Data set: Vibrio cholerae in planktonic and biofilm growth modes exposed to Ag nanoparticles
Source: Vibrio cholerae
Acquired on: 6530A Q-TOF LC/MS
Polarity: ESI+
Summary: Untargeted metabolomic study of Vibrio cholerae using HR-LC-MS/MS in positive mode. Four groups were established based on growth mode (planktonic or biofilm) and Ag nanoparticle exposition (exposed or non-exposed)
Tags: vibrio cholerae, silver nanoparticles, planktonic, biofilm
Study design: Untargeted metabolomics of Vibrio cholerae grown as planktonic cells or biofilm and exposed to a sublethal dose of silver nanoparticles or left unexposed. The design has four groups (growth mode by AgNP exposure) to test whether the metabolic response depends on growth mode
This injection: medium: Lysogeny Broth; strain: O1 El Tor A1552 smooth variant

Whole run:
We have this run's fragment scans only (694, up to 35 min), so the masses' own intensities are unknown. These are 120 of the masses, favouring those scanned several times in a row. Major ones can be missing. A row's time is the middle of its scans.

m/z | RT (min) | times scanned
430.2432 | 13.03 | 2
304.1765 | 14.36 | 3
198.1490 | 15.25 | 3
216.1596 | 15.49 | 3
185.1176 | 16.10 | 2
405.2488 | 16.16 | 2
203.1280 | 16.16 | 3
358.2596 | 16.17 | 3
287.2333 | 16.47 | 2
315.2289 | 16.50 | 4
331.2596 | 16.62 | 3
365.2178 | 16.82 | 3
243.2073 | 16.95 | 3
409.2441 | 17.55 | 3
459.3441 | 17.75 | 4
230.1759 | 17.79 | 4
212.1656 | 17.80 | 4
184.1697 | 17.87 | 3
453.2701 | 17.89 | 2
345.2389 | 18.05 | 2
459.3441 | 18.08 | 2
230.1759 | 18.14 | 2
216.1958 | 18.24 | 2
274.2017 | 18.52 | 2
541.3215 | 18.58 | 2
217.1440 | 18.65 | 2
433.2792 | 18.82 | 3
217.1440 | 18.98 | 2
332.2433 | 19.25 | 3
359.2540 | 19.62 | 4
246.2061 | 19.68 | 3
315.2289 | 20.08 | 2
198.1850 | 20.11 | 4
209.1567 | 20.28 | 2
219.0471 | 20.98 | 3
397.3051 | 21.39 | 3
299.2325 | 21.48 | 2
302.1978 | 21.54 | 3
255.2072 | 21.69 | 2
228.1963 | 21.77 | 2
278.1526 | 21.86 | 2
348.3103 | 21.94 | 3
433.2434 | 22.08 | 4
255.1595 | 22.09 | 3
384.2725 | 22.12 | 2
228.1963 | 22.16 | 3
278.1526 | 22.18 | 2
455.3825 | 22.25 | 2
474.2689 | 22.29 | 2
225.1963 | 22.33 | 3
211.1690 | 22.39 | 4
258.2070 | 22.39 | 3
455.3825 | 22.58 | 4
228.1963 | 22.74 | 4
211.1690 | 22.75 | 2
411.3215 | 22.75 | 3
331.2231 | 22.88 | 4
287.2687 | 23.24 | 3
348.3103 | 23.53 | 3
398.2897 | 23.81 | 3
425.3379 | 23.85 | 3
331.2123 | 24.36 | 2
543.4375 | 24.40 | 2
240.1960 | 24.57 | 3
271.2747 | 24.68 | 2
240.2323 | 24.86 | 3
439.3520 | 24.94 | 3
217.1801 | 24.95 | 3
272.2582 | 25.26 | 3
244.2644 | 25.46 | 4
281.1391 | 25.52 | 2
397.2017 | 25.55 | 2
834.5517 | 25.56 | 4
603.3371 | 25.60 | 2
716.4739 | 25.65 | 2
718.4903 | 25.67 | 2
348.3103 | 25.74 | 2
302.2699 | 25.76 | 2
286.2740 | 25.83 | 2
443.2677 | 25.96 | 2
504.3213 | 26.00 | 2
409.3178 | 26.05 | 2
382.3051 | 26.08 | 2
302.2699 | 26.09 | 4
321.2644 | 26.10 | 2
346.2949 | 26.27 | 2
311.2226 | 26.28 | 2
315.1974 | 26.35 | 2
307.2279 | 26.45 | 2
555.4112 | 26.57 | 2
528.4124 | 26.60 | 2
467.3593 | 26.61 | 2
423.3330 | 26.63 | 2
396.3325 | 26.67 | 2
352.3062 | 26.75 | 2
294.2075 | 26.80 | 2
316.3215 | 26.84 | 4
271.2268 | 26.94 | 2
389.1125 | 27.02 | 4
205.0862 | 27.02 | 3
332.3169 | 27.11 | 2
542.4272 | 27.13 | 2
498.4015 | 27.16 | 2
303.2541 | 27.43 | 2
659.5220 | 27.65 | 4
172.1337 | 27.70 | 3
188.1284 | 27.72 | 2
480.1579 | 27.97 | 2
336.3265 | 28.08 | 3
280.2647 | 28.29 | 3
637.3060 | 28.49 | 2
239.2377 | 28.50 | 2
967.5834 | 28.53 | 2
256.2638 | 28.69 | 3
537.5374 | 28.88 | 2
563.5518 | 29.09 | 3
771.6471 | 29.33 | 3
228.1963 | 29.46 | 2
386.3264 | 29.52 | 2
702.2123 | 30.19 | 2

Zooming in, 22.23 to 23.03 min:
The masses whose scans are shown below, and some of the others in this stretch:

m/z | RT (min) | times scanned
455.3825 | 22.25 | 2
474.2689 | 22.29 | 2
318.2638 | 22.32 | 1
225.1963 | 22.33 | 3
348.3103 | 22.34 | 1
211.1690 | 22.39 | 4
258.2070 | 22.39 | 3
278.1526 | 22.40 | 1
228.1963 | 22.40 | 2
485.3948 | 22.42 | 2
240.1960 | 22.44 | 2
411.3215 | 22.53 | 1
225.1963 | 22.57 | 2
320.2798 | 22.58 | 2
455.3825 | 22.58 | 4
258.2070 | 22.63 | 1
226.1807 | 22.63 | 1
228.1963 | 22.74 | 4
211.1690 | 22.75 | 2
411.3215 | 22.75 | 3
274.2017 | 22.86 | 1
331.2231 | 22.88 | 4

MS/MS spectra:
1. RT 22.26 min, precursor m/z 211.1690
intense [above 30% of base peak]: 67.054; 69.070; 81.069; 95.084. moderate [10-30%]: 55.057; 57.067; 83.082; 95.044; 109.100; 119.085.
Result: Ion formula C13H23O2+; adduct and structure open. A better scan would help confirm this. Confidence 0.98.
Fragment ions:
  67.054 C5H7+ (C8H16O2 lost)
  69.070 C5H9+ (C8H14O2 lost)
  81.069 C6H9+ (C7H14O2 lost)
  95.084 C7H11+ (C6H12O2 lost)
  109.100 C8H13+ (C5H10O2 lost)

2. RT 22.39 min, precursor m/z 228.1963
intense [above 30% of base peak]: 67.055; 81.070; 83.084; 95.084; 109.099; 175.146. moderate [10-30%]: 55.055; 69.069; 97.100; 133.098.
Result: Ion formula C13H26NO2+; adduct and structure open. Confidence 1.00.
Fragment ions:
  55.055 C4H7+ (C9H19NO2 lost)
  67.055 C5H7+ (C8H19NO2 lost)
  69.069 C5H9+ (C8H17NO2 lost)
  81.070 C6H9+ (C7H17NO2 lost)
  83.084 C6H11+ (C7H15NO2 lost)
  95.084 C7H11+ (C6H15NO2 lost)
  97.100 C7H13+ (C6H13NO2 lost)
  109.099 C8H13+ (C5H13NO2 lost)
  175.146 C13H19+ (2 H2O + NH3 lost)

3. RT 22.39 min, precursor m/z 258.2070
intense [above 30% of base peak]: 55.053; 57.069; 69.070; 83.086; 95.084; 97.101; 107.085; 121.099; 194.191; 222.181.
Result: C14H28NO3+; most likely C14H27NO3 as [M+H]+. No structure assigned. Confidence 0.98. Class: Fatty Acyls.
Structure candidates for C14H27NO3 [M+H]+, most likely first:
  0.12 14-amino-14-oxotetradecanoic acid, NC(=O)CCCCCCCCCCCCC(=O)O (in silico)
  0.88 none of these
Fragment ions:
  55.053 C4H7+
  57.069 C4H9+
  69.070 C5H9+ (C9H19NO3 lost)
  83.086 C6H11+ (C8H17NO3 lost)
  95.084 C7H11+ (C7H17NO3 lost)
  97.101 C7H13+ (C7H15NO3 lost)
  107.085 C8H11+
  194.191 C13H24N+ (CH2O2 + H2O lost)

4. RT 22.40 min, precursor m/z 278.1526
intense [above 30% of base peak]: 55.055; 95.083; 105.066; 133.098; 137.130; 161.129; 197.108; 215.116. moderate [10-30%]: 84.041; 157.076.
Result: Tentative composition C14H25KNO2+. Another ion of the same compound would help confirm this. Some main peaks are unassigned, so the spectrum may be mixed.

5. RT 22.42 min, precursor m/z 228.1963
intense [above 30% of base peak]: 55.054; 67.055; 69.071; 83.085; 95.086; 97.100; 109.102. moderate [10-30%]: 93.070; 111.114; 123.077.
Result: Ion formula C13H26NO2+; adduct and structure open. Confidence 1.00.
Fragment ions:
  55.054 C4H7+ (C9H19NO2 lost)
  67.055 C5H7+ (C8H19NO2 lost)
  69.071 C5H9+ (C8H17NO2 lost)
  83.085 C6H11+ (C7H15NO2 lost)
  93.070 C7H9+
  95.086 C7H11+ (C6H15NO2 lost)
  97.100 C7H13+ (C6H13NO2 lost)
  109.102 C8H13+ (C5H13NO2 lost)

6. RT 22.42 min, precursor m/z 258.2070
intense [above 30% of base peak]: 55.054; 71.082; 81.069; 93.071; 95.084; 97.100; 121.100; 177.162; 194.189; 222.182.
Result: C14H28NO3+; most likely C14H27NO3 as [M+H]+. No structure assigned. Confidence 0.99.
Structure candidates for C14H27NO3 [M+H]+, most likely first:
  0.19 14-amino-14-oxotetradecanoic acid, NC(=O)CCCCCCCCCCCCC(=O)O (in silico)
  0.81 none of these
Fragment ions:
  55.054 C4H7+
  81.069 C6H9+ (C8H19NO3 lost)
  93.071 C7H9+
  95.084 C7H11+ (C7H17NO3 lost)
  97.100 C7H13+ (C7H15NO3 lost)
  121.100 C9H13+
  177.162 C13H21+
  194.189 C13H24N+ (CH2O2 + H2O lost)
  222.182 C14H24NO+ (2 H2O lost)

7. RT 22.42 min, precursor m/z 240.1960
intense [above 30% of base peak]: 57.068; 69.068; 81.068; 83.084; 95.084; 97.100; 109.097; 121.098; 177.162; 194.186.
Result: Appears at about the same time as scan 3, and together they fit one molecule, C14H27NO3, as [M+H]+ there and [M+H-H2O]+ here. That would make the ion C14H26NO2+.

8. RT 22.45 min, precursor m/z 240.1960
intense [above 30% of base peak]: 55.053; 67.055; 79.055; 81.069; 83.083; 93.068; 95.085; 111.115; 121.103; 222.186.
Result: Appears at about the same time as scan 3, and together they fit one molecule, C14H27NO3, as [M+H]+ there and [M+H-H2O]+ here. That would make the ion C14H26NO2+.
Fragment ions:
  55.053 C4H7+ (C10H19NO2 lost)
  67.055 C5H7+ (C9H19NO2 lost)
  79.055 C6H7+ (C8H19NO2 lost)
  81.069 C6H9+ (C8H17NO2 lost)
  83.083 C6H11+ (C8H15NO2 lost)
  93.068 C7H9+ (C7H17NO2 lost)
  95.085 C7H11+ (C7H15NO2 lost)
  222.186 C14H24NO+ (H2O lost)

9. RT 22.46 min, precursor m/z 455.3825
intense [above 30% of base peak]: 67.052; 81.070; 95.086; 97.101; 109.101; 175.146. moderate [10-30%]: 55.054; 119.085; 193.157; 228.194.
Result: Fragments with one fitting formula: 109.101 C8H13+, 97.101 C7H13+, 95.086 C7H11+, 81.070 C6H9+, 55.054 C4H7+. Formula candidates: C26H51N2O4+, score 0.14. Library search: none.

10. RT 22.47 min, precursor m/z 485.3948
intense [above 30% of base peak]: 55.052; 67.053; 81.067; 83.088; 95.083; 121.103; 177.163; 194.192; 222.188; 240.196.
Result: Fragments with one fitting formula: 55.052 C4H7+. No confident formula. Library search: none.

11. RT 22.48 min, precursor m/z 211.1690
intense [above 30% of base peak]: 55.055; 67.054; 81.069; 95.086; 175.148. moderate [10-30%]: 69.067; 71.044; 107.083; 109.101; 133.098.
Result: Ion formula C13H23O2+; adduct and structure open. Confidence 1.00.
Fragment ions:
  55.055 C4H7+ (C9H16O2 lost)
  67.054 C5H7+ (C8H16O2 lost)
  81.069 C6H9+ (C7H14O2 lost)
  95.086 C7H11+ (C6H12O2 lost)
  107.083 C8H11+ (C5H12O2 lost)
  109.101 C8H13+ (C5H10O2 lost)
  175.148 C13H19+ (2 H2O lost)

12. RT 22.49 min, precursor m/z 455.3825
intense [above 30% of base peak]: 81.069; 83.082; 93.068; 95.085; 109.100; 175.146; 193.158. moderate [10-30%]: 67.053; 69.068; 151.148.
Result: Tentative composition C26H51N2O4+. The call may need more than this one scan. Confidence 0.56.
Fragment ions:
  67.053 C5H7+
  81.069 C6H9+
  93.068 C7H9+
  95.085 C7H11+
  109.100 C8H13+
  151.148 C11H19+
  175.146 C13H19+
  193.158 C13H21O+

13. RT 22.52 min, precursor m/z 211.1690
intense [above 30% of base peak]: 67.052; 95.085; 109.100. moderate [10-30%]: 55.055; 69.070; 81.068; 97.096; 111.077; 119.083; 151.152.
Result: Tentatively the lipid FA 13:1;O (C13H24O3, [M+H-H2O]+). Confidence 0.68.
Fragment ions:
  55.055 C4H7+ (C9H16O2 lost)
  69.070 C5H9+ (C8H14O2 lost)
  81.068 C6H9+ (C7H14O2 lost)
  95.085 C7H11+ (C6H12O2 lost)
  109.100 C8H13+ (C5H10O2 lost)

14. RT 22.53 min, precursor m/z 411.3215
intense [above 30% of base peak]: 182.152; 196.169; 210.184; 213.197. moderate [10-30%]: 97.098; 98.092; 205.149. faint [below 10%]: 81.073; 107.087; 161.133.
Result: Tentative composition C23H43N2O4+. A better scan would help confirm this. Confidence 0.87.
Fragment ions:
  161.133 C12H17+
  182.152 C11H20NO+
  196.169 C12H22NO+
  210.184 C13H24NO+

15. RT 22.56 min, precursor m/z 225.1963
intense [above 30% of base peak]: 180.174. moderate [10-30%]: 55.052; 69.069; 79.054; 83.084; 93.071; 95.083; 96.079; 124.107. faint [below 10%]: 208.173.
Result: Ion formula C13H25N2O+; adduct and structure open. Confidence 0.99.
Fragment ions:
  69.069 C5H9+ (C8H16N2O lost)
  79.054 C6H7+ (C7H18N2O lost)
  83.084 C6H11+ (C7H14N2O lost)
  93.071 C7H9+ (C6H16N2O lost)
  96.079 C6H10N+ (C7H15NO lost)
  180.174 C12H22N+ (CH3NO lost)

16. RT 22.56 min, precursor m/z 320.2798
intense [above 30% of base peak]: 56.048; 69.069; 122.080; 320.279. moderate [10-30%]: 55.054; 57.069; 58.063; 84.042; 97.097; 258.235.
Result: Tentative composition C17H38NO4+. A better scan would help confirm this. Confidence 0.74.
Fragment ions:
  55.054 C4H7+
  57.069 C4H9+
  69.069 C5H9+
  84.042 C4H6NO+
  122.080 C4H12NO3+ (C13H26O lost)
  320.279 C17H38NO4+ (precursor)

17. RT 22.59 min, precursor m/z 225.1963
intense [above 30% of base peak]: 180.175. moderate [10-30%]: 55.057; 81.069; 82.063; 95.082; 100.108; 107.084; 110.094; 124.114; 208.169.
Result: Ion formula C13H25N2O+; adduct and structure open. Confidence 0.99.
Fragment ions:
  81.069 C6H9+ (C7H16N2O lost)
  82.063 C5H8N+ (C8H17NO lost)
  107.084 C8H11+ (C5H14N2O lost)
  180.175 C12H22N+ (CH3NO lost)
  208.169 C13H22NO+ (NH3 lost)

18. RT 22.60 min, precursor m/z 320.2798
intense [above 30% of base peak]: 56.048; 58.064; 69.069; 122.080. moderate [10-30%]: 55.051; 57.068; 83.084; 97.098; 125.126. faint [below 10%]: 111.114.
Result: Ion formula C17H38NO4+; adduct and structure open. Confidence 0.97.
Fragment ions:
  56.048 C3H6N+
  57.068 C4H9+
  58.064 C3H8N+
  69.069 C5H9+
  83.084 C6H11+
  122.080 C4H12NO3+ (C13H26O lost)

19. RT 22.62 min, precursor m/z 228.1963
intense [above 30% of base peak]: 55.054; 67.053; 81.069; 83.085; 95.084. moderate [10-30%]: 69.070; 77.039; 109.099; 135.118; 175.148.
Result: Ion formula C13H26NO2+; adduct and structure open. Confidence 1.00.
Fragment ions:
  55.054 C4H7+ (C9H19NO2 lost)
  67.053 C5H7+ (C8H19NO2 lost)
  69.070 C5H9+ (C8H17NO2 lost)
  77.039 C6H5+
  81.069 C6H9+ (C7H17NO2 lost)
  83.085 C6H11+ (C7H15NO2 lost)
  95.084 C7H11+ (C6H15NO2 lost)
  109.099 C8H13+ (C5H13NO2 lost)
  135.118 C10H15+
  175.148 C13H19+ (2 H2O + NH3 lost)

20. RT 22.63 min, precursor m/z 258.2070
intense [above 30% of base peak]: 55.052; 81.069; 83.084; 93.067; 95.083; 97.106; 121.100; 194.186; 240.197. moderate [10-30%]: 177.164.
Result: Tentative composition C14H28NO3+. Some main peaks are unassigned, so the spectrum may be mixed.

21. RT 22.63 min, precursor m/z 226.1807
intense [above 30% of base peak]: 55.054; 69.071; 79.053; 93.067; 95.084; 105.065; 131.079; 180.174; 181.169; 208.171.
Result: Ion formula C13H24NO2+; adduct and structure open. Confidence 0.97.
Fragment ions:
  55.054 C4H7+ (C9H17NO2 lost)
  79.053 C6H7+ (C7H17NO2 lost)
  95.084 C7H11+ (C6H13NO2 lost)
  180.174 C12H22N+ (CH2O2 lost)
  208.171 C13H22NO+ (H2O lost)

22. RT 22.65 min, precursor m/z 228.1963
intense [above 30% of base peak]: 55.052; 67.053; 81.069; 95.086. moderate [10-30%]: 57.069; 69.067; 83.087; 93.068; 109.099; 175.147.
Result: Ion formula C13H26NO2+; adduct and structure open. Confidence 1.00.
Fragment ions:
  57.069 C4H9+ (C9H17NO2 lost)
  67.053 C5H7+ (C8H19NO2 lost)
  81.069 C6H9+ (C7H17NO2 lost)
  83.087 C6H11+ (C7H15NO2 lost)
  95.086 C7H11+ (C6H15NO2 lost)
  109.099 C8H13+ (C5H13NO2 lost)
  175.147 C13H19+ (2 H2O + NH3 lost)

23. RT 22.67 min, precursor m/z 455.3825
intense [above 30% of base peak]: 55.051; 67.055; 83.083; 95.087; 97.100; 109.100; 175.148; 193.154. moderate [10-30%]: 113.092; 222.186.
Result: Tentative composition C26H51N2O4+. The call may need more than this one scan. Confidence 0.57.
Fragment ions:
  67.055 C5H7+
  95.087 C7H11+
  97.100 C7H13+
  109.100 C8H13+
  175.148 C13H19+
  193.154 C8H21N2O3+
  222.186 C14H24NO+

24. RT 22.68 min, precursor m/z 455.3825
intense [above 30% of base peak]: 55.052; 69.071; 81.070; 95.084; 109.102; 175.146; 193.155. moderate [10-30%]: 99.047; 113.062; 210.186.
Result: Fragments with one fitting formula: 109.102 C8H13+, 81.070 C6H9+, 69.071 C5H9+. Formula candidates: C26H51N2O4+, score 0.11. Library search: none.

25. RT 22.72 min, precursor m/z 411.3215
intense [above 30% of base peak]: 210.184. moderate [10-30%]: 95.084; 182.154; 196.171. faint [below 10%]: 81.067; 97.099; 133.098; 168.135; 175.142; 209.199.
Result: Tentative composition C23H43N2O4+. A better scan would help confirm this. Confidence 0.77.
Fragment ions:
  95.084 C7H11+
  133.098 C5H13N2O2+
  175.142 C8H19N2O2+
  182.154 C11H20NO+
  196.171 C12H22NO+
  209.199 C13H25N2+
  210.184 C13H24NO+

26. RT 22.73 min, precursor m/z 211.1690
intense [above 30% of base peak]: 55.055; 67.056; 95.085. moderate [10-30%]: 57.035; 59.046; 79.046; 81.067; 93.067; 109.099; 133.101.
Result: C13H23O2+; most likely C13H22O2 as [M+H]+. No structure assigned. Confidence 0.86.
Fragment ions:
  55.055 C4H7+ (C9H16O2 lost)
  57.035 C3H5O+ (C10H18O lost)
  95.085 C7H11+ (C6H12O2 lost)
  109.099 C8H13+ (C5H10O2 lost)
  133.101 C10H13+

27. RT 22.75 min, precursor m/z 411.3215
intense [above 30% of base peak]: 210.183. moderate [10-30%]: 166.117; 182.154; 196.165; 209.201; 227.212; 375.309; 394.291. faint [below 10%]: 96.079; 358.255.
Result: Tentative composition C23H43N2O4+. Confidence 0.59.
Fragment ions:
  96.079 C6H10N+
  182.154 C11H20NO+
  209.201 C13H25N2+
  210.183 C13H24NO+
  227.212 C13H27N2O+ (C10H16O3 lost)
  394.291 C23H40NO4+ (NH3 lost)

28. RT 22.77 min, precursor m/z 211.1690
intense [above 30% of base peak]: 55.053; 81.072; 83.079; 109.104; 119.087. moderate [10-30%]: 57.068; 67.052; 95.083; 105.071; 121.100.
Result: Ion formula C13H23O2+; adduct and structure open. A better scan would help confirm this. Some main peaks are unassigned, so the spectrum may be mixed.

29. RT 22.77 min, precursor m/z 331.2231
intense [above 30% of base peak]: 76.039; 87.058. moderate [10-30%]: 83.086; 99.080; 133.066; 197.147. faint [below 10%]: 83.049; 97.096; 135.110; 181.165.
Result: Tentative composition C16H31N2O5+. Confidence 0.55.
Fragment ions:
  76.039 C2H6NO2+
  83.049 C5H7O+
  83.086 C6H11+
  99.080 C6H11O+
  133.066 C9H9O+

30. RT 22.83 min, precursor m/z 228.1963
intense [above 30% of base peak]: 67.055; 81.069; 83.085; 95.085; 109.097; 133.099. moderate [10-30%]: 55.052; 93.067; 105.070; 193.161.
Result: Appears at about the same time as scan 26, and the two masses fit one molecule, C13H22O2, as [M+H]+ there and [M+NH4]+ here. That would make the ion C13H26NO2+.
Fragment ions:
  67.055 C5H7+ (C8H19NO2 lost)
  81.069 C6H9+ (C7H17NO2 lost)
  83.085 C6H11+ (C7H15NO2 lost)
  95.085 C7H11+ (C6H15NO2 lost)
  105.070 C8H9+
  133.099 C10H13+

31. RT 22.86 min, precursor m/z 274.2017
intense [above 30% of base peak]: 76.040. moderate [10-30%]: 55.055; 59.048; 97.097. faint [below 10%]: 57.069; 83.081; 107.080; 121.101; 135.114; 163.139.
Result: C14H28NO4+; most likely C14H27NO4 as [M+H]+. No structure assigned. Confidence 0.95. Class: Carboxylic acids and derivatives.
Fragment ions:
  55.055 C4H7+
  59.048 C3H7O+
  76.040 C2H6NO2+ (C12H22O2 lost)
  121.101 C9H13+

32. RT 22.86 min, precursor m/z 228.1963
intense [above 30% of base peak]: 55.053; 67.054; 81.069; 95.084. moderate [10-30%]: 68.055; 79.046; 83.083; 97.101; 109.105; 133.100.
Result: Elutes with scan 26, and the two masses fit one molecule, C13H22O2, as [M+H]+ there and [M+NH4]+ here. The ion is then C13H26NO2+.
Fragment ions:
  55.053 C4H7+ (C9H19NO2 lost)
  67.054 C5H7+ (C8H19NO2 lost)
  81.069 C6H9+ (C7H17NO2 lost)
  95.084 C7H11+ (C6H15NO2 lost)
  97.101 C7H13+ (C6H13NO2 lost)
  133.100 C10H13+

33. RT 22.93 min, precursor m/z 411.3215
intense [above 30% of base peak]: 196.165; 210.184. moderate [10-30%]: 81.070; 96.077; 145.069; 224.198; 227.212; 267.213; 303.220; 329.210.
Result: Tentative composition C23H43N2O4+. A better scan would help confirm this. Confidence 0.78.
Fragment ions:
  81.070 C6H9+
  210.184 C13H24NO+
  224.198 C14H26NO+ (C9H17NO3 lost)
  227.212 C13H27N2O+ (C10H16O3 lost)

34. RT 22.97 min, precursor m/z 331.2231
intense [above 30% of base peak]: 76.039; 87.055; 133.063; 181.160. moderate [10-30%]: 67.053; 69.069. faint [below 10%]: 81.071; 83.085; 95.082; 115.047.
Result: C16H31N2O5+; most likely C16H30N2O5 as [M+H]+. No structure assigned. Confidence 0.95. Class: Carboxylic acids and derivatives.
Structure candidates for C16H30N2O5 [M+H]+, most likely first:
  0.20 CCCCCCCCCC(O)CC(=O)NCC(=O)NCC(=O)O (in silico)
  0.80 none of these
Fragment ions:
  67.053 C5H7+
  69.069 C5H9+
  76.039 C2H6NO2+
  81.071 C6H9+
  83.085 C6H11+
  87.055 C3H7N2O+
  133.063 C9H9O+
  181.160 C12H21O+ (C4H10N2O4 lost)

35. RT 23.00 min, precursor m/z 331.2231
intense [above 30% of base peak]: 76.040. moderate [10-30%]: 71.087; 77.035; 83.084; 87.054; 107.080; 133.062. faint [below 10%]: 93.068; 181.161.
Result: C16H31N2O5+; most likely C16H30N2O5 as [M+H]+. No structure assigned. Confidence 0.96. Class: Carboxylic acids and derivatives.
Structure candidates for C16H30N2O5 [M+H]+, most likely first:
  0.20 CCCCCCCCCC(O)CC(=O)NCC(=O)NCC(=O)O (in silico)
  0.80 none of these
Fragment ions:
  76.040 C2H6NO2+
  83.084 C6H11+
  87.054 C3H7N2O+
  93.068 C7H9+
  107.080 C3H11N2O2+

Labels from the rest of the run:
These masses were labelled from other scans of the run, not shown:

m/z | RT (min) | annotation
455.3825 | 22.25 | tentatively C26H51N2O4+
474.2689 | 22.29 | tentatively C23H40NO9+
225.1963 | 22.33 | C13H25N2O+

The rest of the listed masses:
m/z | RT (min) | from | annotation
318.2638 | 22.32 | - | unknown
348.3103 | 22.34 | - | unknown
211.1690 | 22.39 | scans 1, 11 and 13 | tentatively FA 13:1;O, C13H24O3 [M+H-H2O]+
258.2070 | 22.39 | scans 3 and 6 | probably C14H27NO3 [M+H]+
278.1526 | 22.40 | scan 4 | tentatively C14H25KNO2+ (the spectrum may be mixed)
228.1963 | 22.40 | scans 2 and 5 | C13H26NO2+
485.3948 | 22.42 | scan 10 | unknown
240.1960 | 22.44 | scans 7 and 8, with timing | probably [M+H-H2O]+ of the molecule that gives 258.2070 (C14H27NO3)
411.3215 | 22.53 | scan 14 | tentatively C23H43N2O4+
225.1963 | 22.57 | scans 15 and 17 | C13H25N2O+
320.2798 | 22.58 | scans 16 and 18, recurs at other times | tentatively C17H38NO4+ (perhaps background, or a peak's tail)
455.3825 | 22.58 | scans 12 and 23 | tentatively C26H51N2O4+
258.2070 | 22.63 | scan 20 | tentatively C14H28NO3+ (the spectrum may be mixed)
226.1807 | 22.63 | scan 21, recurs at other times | C13H24NO2+ (perhaps background, or a peak's tail)
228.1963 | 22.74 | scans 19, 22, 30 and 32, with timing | probably [M+NH4]+ of the molecule that gives 211.1690 (C13H22O2)
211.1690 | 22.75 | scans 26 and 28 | probably C13H22O2 [M+H]+
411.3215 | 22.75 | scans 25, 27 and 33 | tentatively C23H43N2O4+
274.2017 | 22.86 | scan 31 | probably C14H27NO4 [M+H]+
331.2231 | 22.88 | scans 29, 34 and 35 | probably C16H30N2O5 [M+H]+

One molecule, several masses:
- At 22.39 min, 2 masses probably come from one molecule, C14H27NO3: 258.2070 [M+H]+ and 240.1960 [M+H-H2O]+.
- At 22.75 min, 2 masses probably come from one molecule, C13H22O2: 211.1690 [M+H]+ and 228.1963 [M+NH4]+.